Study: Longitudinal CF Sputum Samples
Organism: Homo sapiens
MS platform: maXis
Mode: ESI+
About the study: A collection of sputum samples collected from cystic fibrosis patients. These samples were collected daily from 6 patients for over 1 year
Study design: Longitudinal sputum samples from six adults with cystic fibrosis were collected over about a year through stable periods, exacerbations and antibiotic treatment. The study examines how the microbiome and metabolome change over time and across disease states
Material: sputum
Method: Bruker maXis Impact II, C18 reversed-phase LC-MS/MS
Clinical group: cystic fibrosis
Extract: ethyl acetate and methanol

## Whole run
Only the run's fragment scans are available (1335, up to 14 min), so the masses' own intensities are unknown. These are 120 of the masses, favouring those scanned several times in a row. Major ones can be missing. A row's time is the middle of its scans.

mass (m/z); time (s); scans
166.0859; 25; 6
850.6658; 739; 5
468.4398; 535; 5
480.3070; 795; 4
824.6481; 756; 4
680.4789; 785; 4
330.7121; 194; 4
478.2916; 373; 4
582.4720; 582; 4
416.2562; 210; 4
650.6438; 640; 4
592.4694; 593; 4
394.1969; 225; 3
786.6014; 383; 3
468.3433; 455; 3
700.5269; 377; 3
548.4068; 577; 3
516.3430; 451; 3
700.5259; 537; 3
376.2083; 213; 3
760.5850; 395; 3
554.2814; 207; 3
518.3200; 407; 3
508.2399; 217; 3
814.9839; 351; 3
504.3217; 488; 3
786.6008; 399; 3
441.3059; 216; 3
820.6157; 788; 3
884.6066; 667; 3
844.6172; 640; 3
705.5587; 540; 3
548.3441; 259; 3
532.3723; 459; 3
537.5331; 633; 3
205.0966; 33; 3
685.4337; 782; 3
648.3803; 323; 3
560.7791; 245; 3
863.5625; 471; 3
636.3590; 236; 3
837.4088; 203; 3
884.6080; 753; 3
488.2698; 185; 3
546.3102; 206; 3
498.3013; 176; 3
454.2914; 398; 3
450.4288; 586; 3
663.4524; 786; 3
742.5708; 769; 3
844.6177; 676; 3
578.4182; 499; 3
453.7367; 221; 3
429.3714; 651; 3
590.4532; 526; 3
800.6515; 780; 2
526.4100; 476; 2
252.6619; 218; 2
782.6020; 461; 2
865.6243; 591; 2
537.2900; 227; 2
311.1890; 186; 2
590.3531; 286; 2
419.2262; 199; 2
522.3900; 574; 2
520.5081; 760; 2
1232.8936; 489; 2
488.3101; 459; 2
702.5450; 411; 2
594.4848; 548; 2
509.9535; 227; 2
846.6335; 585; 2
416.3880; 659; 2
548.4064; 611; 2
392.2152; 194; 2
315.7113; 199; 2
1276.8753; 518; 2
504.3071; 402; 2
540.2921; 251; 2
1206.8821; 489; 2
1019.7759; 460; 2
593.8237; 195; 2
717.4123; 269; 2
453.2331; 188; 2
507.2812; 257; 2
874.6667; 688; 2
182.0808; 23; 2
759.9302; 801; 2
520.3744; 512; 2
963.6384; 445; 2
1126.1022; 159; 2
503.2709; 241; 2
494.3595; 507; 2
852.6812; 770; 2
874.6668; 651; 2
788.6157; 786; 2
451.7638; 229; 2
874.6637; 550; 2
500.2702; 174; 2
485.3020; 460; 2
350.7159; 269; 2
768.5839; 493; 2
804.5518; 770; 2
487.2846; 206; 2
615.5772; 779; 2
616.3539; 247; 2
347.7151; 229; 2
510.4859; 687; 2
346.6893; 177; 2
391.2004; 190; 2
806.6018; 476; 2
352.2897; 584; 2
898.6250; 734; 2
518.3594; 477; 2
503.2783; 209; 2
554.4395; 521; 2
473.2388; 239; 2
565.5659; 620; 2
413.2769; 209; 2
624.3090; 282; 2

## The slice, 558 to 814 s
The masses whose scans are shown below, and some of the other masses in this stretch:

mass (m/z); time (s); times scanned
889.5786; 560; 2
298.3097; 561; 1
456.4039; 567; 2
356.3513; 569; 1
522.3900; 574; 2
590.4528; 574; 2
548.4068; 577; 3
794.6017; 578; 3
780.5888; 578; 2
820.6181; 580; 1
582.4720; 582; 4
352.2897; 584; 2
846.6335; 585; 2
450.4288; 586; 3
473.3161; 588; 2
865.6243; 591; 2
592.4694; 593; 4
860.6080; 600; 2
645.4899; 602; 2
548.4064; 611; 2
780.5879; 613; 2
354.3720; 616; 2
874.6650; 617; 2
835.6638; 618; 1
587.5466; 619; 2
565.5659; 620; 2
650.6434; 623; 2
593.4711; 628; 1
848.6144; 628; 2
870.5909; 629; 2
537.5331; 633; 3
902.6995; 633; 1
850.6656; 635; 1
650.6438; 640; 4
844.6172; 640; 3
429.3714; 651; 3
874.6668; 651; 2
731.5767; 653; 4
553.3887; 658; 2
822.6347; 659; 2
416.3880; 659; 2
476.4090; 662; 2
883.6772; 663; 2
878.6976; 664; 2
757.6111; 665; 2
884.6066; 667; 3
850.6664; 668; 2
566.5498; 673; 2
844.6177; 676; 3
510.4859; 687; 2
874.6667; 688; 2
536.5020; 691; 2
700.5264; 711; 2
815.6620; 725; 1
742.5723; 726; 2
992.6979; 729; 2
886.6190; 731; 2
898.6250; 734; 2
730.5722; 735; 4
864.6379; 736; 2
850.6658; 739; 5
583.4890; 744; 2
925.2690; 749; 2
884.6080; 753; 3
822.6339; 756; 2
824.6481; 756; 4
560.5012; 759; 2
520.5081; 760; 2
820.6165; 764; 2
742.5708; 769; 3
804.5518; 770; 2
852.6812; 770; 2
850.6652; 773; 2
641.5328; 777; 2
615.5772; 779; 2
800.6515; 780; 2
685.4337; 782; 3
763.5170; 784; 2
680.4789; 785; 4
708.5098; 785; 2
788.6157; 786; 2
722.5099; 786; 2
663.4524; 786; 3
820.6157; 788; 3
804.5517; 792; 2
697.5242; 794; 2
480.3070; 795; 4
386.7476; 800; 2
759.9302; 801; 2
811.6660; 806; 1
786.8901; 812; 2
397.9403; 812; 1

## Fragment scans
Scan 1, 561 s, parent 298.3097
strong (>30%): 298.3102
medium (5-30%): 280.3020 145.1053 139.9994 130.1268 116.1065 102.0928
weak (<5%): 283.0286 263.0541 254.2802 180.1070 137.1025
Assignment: [M+H]+ of C19H39NO; a weak lead is Tridemorph, CCCCCCCCCCCCCN1CC(C)OC(C)C1 or something close to it.

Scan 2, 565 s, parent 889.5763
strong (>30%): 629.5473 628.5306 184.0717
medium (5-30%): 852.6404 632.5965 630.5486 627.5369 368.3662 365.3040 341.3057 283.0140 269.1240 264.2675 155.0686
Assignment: No formula scored well. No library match.

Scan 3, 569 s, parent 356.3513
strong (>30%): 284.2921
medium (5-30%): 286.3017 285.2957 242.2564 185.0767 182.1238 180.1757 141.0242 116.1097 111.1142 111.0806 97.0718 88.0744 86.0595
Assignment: Ion formula C22H46NO2+; adduct and structure open.

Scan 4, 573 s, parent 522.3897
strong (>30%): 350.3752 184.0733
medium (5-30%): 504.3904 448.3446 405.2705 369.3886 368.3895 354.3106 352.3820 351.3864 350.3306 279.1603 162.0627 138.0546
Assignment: Ion formula C27H57NO6P+; adduct and structure open.

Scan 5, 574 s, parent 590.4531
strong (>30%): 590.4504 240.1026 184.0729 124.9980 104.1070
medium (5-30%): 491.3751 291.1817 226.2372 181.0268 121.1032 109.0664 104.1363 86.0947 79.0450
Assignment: A weak lead: LPC O-24:2, C32H64NO6P, [M+H]+.

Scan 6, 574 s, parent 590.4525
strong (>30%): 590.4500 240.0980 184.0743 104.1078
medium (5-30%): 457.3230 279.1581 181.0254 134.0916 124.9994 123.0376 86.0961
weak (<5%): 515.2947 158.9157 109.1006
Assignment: Ion C32H65NO6P+, likely [M+H]+ of C32H64NO6P; structure open. Estimated probability 0.88. Likely class: Glycerophospholipids.
Peaks: 86.0961 = C5H12N+; 109.1006 = C8H13+; 124.9994 = C2H6O4P+; 181.0254 = C5H10O5P+; 240.0980 = C8H19NO5P+; 590.4500 = C32H65NO6P+ precursor

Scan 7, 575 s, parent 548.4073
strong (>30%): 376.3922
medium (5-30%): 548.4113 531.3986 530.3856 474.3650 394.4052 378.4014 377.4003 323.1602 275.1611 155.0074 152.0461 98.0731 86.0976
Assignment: Probably LPE O-24:2, C29H58NO6P, as [M+H]+. Estimated probability 0.77.
Peaks: 152.0461 = C4H11NO3P+; 323.1602 = C14H28O6P+; 376.3922 = C26H50N+; 548.4113 = C29H59NO6P+ precursor

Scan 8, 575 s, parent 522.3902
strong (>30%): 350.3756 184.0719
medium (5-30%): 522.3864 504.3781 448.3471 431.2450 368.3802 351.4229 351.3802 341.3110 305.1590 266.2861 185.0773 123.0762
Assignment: Ion formula C27H57NO6P+; adduct and structure open.

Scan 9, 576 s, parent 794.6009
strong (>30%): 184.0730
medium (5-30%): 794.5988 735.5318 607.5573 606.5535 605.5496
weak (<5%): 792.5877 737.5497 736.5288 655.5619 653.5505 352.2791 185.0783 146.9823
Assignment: A weak lead: PC O-38:5, C46H84NO7P, [M+H]+. This scan alone may not settle the call. Estimated probability 0.69.
Peaks: 605.5496 = C39H73O4+; 735.5318 = C43H76O7P+; 794.5988 = C46H85NO7P+ precursor

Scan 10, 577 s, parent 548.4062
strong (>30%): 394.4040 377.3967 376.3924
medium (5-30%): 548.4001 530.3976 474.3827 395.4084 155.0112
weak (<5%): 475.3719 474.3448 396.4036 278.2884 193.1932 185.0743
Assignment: Probably LPE O-24:2, C29H58NO6P, as [M+H]+. Estimated probability 0.78.
Peaks: 376.3924 = C26H50N+; 394.4040 = C26H52NO+; 548.4001 = C29H59NO6P+ precursor

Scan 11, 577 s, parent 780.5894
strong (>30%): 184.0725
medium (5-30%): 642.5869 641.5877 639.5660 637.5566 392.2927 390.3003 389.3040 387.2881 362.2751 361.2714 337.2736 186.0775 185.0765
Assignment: Best ion formula, uncertain: C45H83NO7P+. Estimated probability 0.89. Likely class: Glycerophospholipids.
Peaks: 337.2736 = C21H37O3+; 387.2881 = C25H39O3+; 389.3040 = C25H41O3+; 390.3003 = C24H40NO3+

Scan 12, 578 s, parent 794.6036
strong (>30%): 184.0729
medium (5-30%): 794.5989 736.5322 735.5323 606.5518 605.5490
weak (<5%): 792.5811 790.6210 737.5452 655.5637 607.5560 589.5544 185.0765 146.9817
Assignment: Probably PC O-38:5, C46H84NO7P, as [M+H]+. This scan alone may not settle the call. Estimated probability 0.81.
Peaks: 605.5490 = C39H73O4+; 735.5323 = C43H76O7P+; 794.5989 = C46H85NO7P+ precursor

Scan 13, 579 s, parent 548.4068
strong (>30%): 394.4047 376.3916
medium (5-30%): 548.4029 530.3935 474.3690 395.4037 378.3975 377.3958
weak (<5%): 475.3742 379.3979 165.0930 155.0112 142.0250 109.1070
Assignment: Probably LPE O-24:2, C29H58NO6P, as [M+H]+. Estimated probability 0.80.
Peaks: 376.3916 = C26H50N+; 474.3690 = C26H53NO4P+; 548.4029 = C29H59NO6P+ precursor

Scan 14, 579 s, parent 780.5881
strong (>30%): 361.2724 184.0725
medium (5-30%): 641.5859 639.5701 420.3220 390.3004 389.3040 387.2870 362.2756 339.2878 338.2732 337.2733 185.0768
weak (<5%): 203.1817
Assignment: Best ion formula, uncertain: C45H83NO7P+. Estimated probability 0.89. Likely class: Glycerophospholipids.
Peaks: 337.2733 = C21H37O3+; 339.2878 = C21H39O3+; 361.2724 = C23H37O3+; 389.3040 = C25H41O3+; 390.3004 = C24H40NO3+; 420.3220 = C22H47NO4P+; 639.5701 = C43H75O3+; 641.5859 = C43H77O3+

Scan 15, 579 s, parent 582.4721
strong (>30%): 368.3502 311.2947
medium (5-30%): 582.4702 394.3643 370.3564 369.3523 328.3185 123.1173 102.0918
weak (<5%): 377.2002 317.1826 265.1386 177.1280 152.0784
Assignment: Best ion formula, uncertain: C34H64NO6+. This scan alone may not settle the call. Estimated probability 0.89.
Peaks: 102.0918 = C5H12NO+; 123.1173 = C9H15+; 368.3502 = C23H46NO2+; 582.4702 = C34H64NO6+ precursor

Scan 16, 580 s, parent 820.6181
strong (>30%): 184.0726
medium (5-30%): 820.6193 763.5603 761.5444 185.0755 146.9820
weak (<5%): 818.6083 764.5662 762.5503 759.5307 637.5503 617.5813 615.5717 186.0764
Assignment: Ion C48H87NO7P+, likely [M+H]+ of C48H86NO7P; structure open. Estimated probability 0.87. Likely class: Glycerophospholipids. This scan alone may not settle the call.
Peaks: 761.5444 = C45H78O7P+; 763.5603 = C45H80O7P+; 820.6193 = C48H87NO7P+ precursor

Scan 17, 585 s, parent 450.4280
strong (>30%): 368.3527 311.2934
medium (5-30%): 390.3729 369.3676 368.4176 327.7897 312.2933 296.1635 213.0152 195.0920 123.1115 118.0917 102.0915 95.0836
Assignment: Best ion formula, uncertain: C29H56NO2+. This scan alone may not settle the call. Estimated probability 0.84.
Peaks: 102.0915 = C5H12NO+; 311.2934 = C20H39O2+; 390.3729 = C26H48NO+

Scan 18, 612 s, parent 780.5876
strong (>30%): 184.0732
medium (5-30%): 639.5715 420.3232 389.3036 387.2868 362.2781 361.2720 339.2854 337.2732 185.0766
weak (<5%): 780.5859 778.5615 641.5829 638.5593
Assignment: Best ion formula, uncertain: C45H83NO7P+. Estimated probability 0.89. Likely class: Glycerophospholipids.
Peaks: 337.2732 = C21H37O3+; 361.2720 = C23H37O3+; 389.3036 = C25H41O3+; 420.3232 = C22H47NO4P+; 639.5715 = C43H75O3+; 641.5829 = C43H77O3+; 780.5859 = C45H83NO7P+ precursor

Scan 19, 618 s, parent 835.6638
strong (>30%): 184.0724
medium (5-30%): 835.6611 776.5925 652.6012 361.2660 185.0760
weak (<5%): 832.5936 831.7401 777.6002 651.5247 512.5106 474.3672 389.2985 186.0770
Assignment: Ion formula C47H93N2NaO6P+; adduct and structure open. Estimated probability 0.95. Likely class: Sphingolipids.
Peaks: 652.6012 = C44H78NO2+; 776.5925 = C44H84NNaO6P+; 835.6611 = C47H93N2NaO6P+ precursor

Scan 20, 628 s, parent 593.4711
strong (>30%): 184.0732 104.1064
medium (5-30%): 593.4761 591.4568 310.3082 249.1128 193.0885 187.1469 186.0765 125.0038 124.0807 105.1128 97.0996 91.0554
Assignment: A weak lead: LPC O-24:1, C32H66NO6P, [M+H]+. What was isolated is the M+1 isotope of that ion. Estimated probability 0.61.

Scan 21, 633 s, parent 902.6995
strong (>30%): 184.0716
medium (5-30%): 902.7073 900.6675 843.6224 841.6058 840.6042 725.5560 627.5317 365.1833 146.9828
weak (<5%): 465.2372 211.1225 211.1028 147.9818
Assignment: Best ion formula, uncertain: C54H97NO7P+. This scan alone may not settle the call. Estimated probability 0.73.
Peaks: 146.9828 = C4H4O4P+; 465.2372 = C25H38O6P+; 627.5317 = C41H71O4+; 843.6224 = C51H88O7P+; 902.7073 = C54H97NO7P+ precursor

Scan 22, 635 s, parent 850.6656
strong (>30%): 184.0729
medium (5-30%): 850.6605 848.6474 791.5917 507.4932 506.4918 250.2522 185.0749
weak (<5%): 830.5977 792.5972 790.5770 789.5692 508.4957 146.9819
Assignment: [M+H]+ of PC O-42:5, C50H92NO7P. Estimated probability 0.91.
Peaks: 250.2522 = C17H32N+; 506.4918 = C33H64NO2+; 791.5917 = C47H84O7P+; 850.6605 = C50H93NO7P+ precursor

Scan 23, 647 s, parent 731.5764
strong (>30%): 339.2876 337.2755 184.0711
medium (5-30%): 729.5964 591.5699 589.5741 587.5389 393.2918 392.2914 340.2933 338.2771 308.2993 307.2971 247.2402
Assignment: Ion formula C41H81NO7P+; adduct and structure open. What was isolated is the M+1 isotope of that ion. Estimated probability 0.96.

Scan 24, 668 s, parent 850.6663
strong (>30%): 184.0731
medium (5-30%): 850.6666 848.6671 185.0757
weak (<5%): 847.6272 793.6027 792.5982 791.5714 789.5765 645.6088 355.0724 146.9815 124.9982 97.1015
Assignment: Probably PC O-42:5, C50H92NO7P, as [M+H]+. This scan alone may not settle the call. Estimated probability 0.86.

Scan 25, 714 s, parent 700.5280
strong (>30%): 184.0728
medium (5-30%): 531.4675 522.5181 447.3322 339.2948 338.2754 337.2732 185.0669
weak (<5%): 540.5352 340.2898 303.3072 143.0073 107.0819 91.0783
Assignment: Best ion formula, uncertain: C39H75NO7P+. Estimated probability 0.84. Likely class: Glycerophospholipids.
Peaks: 337.2732 = C21H37O3+; 540.5352 = C34H70NO3+

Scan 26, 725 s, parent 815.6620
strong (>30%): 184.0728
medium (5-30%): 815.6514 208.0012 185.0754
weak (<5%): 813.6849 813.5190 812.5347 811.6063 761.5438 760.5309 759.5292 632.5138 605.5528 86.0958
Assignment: A weak lead: PC O-38:3, C46H88NO7P, [M+NH4]+. Estimated probability 0.55.

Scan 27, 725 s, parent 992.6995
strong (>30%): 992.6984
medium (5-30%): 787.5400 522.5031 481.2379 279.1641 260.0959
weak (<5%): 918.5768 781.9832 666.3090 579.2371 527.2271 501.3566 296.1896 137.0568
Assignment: Best ion formula, uncertain: C54H99NNaO13+. Another ion of the same compound would help confirm this.

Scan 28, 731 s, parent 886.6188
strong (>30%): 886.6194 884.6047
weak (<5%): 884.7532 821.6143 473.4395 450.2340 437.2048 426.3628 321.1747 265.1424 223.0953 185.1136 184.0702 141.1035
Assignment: Ion formula C46H89NNaO13+; adduct and structure open. Another ion of the same compound would help confirm this.

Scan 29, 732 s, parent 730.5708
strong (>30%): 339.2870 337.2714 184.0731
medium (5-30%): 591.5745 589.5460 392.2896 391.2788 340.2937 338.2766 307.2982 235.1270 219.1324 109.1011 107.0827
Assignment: Best ion formula, uncertain: C41H81NO7P+.

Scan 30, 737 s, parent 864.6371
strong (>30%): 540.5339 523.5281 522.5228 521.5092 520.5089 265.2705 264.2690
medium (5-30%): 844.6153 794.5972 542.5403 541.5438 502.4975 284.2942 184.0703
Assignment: Ion C46H90NO13+, likely [M+H]+ of C46H89NO13; structure open. Estimated probability 0.96. Likely class: Sphingolipids.
Peaks: 284.2942 = C18H38NO+; 502.4975 = C34H64NO+; 520.5089 = C34H66NO2+; 522.5228 = C34H68NO2+; 540.5339 = C34H70NO3+; 794.5972 = C42H84NO12+

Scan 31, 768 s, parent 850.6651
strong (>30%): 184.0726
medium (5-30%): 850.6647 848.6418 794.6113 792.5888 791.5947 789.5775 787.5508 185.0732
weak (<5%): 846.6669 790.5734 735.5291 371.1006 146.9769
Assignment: Ion C50H93NO7P+, likely [M+H]+ of C50H92NO7P; structure open. Estimated probability 0.93.
Peaks: 791.5947 = C47H84O7P+; 792.5888 = C46H83NO7P+; 850.6647 = C50H93NO7P+ precursor

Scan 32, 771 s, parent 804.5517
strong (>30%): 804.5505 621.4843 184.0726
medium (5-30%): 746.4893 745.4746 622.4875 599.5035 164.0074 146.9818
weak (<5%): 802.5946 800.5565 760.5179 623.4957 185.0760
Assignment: Ion formula C44H80NNaO8P+; adduct and structure open. Estimated probability 0.98.
Peaks: 146.9818 = C2H5NaO4P+; 164.0074 = C2H8NNaO4P+; 599.5035 = C39H67O4+; 745.4746 = C41H71NaO8P+; 804.5505 = C44H80NNaO8P+ precursor

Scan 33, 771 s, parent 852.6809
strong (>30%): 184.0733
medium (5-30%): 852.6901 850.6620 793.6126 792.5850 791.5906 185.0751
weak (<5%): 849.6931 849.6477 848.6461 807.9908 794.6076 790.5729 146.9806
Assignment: A weak lead: PC O-42:4, C50H94NO7P, [M+H]+. This scan alone may not settle the call. Estimated probability 0.69.

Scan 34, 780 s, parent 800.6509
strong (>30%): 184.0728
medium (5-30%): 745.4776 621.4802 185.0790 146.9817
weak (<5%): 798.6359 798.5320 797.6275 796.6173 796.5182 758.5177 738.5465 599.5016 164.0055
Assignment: Ion C46H91NO7P+, likely [M+H]+ of C46H90NO7P; structure open. Estimated probability 0.93. Likely class: Glycerophospholipids.

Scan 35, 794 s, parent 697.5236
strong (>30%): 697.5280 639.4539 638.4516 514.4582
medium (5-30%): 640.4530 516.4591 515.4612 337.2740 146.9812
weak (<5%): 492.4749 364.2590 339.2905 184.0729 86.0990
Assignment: Ion C37H75N2NaO6P+, likely [M+Na]+ of C37H75N2O6P; structure open. Estimated probability 0.96.
Peaks: 146.9812 = C2H5NaO4P+; 514.4582 = C32H61NNaO2+; 638.4516 = C34H66NNaO6P+; 697.5280 = C37H75N2NaO6P+ precursor

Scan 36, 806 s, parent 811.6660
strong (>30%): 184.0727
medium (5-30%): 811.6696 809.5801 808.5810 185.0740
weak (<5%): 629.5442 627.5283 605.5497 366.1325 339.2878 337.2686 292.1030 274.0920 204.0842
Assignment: sphingomyelin; SM 42:3;O2; C47H91N2O6P; [M+H]+. Only the total of carbons and double bonds is known.

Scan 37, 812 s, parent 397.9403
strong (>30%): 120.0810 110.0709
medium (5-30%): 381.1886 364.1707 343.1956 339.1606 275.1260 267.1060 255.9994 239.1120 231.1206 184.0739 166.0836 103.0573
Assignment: By mass alone: 120.0810 C8H10N+, 110.0709 C5H8N3+. Possible markers: 120.0810 (phenylalanine immonium), 110.0709 (histidine immonium). No formula scored well. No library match.

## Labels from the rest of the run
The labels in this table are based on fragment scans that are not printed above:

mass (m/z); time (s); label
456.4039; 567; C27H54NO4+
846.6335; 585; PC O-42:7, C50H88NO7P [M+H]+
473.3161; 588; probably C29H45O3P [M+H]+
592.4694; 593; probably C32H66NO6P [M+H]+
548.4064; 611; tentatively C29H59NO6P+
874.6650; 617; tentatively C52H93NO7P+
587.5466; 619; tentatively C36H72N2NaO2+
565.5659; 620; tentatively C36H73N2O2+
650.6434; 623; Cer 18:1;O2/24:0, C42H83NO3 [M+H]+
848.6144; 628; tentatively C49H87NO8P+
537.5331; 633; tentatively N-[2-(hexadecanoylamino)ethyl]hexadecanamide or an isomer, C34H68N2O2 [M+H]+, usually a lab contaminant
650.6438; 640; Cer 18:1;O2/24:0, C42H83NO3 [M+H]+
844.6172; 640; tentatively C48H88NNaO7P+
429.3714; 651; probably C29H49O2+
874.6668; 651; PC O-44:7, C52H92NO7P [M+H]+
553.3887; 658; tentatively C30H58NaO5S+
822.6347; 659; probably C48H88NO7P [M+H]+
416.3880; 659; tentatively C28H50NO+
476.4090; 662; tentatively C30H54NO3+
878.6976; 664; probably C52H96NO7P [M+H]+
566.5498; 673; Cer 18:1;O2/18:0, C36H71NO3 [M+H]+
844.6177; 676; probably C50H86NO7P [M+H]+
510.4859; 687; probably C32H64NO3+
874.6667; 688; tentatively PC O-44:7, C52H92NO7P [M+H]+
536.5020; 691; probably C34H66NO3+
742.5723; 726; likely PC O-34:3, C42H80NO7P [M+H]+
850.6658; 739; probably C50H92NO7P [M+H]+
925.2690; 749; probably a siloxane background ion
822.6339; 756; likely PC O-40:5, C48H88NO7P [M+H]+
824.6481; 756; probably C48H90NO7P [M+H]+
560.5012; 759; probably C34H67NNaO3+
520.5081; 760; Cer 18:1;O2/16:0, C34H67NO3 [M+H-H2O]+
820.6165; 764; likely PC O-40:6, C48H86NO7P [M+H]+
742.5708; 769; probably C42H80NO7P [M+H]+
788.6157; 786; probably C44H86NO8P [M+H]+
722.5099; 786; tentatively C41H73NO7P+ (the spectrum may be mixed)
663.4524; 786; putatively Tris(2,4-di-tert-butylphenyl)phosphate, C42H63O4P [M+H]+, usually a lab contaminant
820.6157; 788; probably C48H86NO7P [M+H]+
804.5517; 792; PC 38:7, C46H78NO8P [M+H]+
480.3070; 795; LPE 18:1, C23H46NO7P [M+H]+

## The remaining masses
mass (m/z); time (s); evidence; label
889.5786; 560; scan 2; not assigned
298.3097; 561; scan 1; tentatively Tridemorph or an isomer, C19H39NO [M+H]+
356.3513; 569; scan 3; probably C22H46NO2+
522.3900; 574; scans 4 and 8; probably C27H57NO6P+
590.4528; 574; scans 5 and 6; tentatively LPC O-24:2, C32H64NO6P [M+H]+
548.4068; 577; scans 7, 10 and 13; likely LPE O-24:2, C29H58NO6P [M+H]+
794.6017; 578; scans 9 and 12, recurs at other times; likely PC O-38:5, C46H84NO7P [M+H]+ (perhaps background, or a peak's tail)
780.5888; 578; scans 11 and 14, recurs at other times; tentatively C45H83NO7P+ (perhaps background, or a peak's tail)
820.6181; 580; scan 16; probably C48H86NO7P [M+H]+
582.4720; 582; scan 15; tentatively C34H64NO6+
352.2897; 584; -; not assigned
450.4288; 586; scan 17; tentatively C29H56NO2+
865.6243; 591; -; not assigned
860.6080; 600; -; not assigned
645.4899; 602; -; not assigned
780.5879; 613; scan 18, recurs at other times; tentatively C45H83NO7P+ (perhaps background, or a peak's tail)
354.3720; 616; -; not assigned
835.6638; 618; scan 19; C47H93N2NaO6P+
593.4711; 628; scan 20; perhaps an isotope peak of C32H67NO6P+
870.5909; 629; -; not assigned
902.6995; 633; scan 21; tentatively C54H97NO7P+
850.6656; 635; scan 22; PC O-42:5, C50H92NO7P [M+H]+
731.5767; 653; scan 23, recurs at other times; perhaps an isotope peak of C41H81NO7P+ (perhaps background, or a peak's tail)
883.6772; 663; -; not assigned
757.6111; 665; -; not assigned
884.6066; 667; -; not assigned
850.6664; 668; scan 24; likely PC O-42:5, C50H92NO7P [M+H]+
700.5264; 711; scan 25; tentatively C39H75NO7P+
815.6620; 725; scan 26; tentatively PC O-38:3, C46H88NO7P [M+NH4]+
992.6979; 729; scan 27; tentatively C54H99NNaO13+
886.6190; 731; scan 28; probably C46H89NNaO13+
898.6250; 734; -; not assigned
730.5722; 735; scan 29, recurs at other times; tentatively C41H81NO7P+ (perhaps background, or a peak's tail)
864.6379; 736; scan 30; probably C46H89NO13 [M+H]+
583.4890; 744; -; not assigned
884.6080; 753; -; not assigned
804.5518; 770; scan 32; C44H80NNaO8P+
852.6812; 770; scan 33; tentatively PC O-42:4, C50H94NO7P [M+H]+
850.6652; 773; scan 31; probably C50H92NO7P [M+H]+
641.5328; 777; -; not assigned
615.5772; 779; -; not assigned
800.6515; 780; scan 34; probably C46H90NO7P [M+H]+
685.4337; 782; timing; probably [M+Na]+ of the molecule that gives 663.4524 (putatively Tris(2,4-di-tert-butylphenyl)phosphate), usually a lab contaminant
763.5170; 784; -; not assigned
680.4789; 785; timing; probably [M+NH4]+ of the molecule that gives 663.4524 (putatively Tris(2,4-di-tert-butylphenyl)phosphate), usually a lab contaminant
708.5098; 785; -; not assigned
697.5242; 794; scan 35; probably C37H75N2O6P [M+Na]+
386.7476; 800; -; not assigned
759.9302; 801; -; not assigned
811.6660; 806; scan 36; SM 42:3;O2, C47H91N2O6P [M+H]+
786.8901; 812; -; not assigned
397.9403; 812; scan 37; not assigned

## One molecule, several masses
- At 786 s, 3 masses probably come from one molecule, putatively Tris(2,4-di-tert-butylphenyl)phosphate (C42H63O4P), usually a lab contaminant: 663.4524 [M+H]+, 685.4337 [M+Na]+ and 680.4789 [M+NH4]+.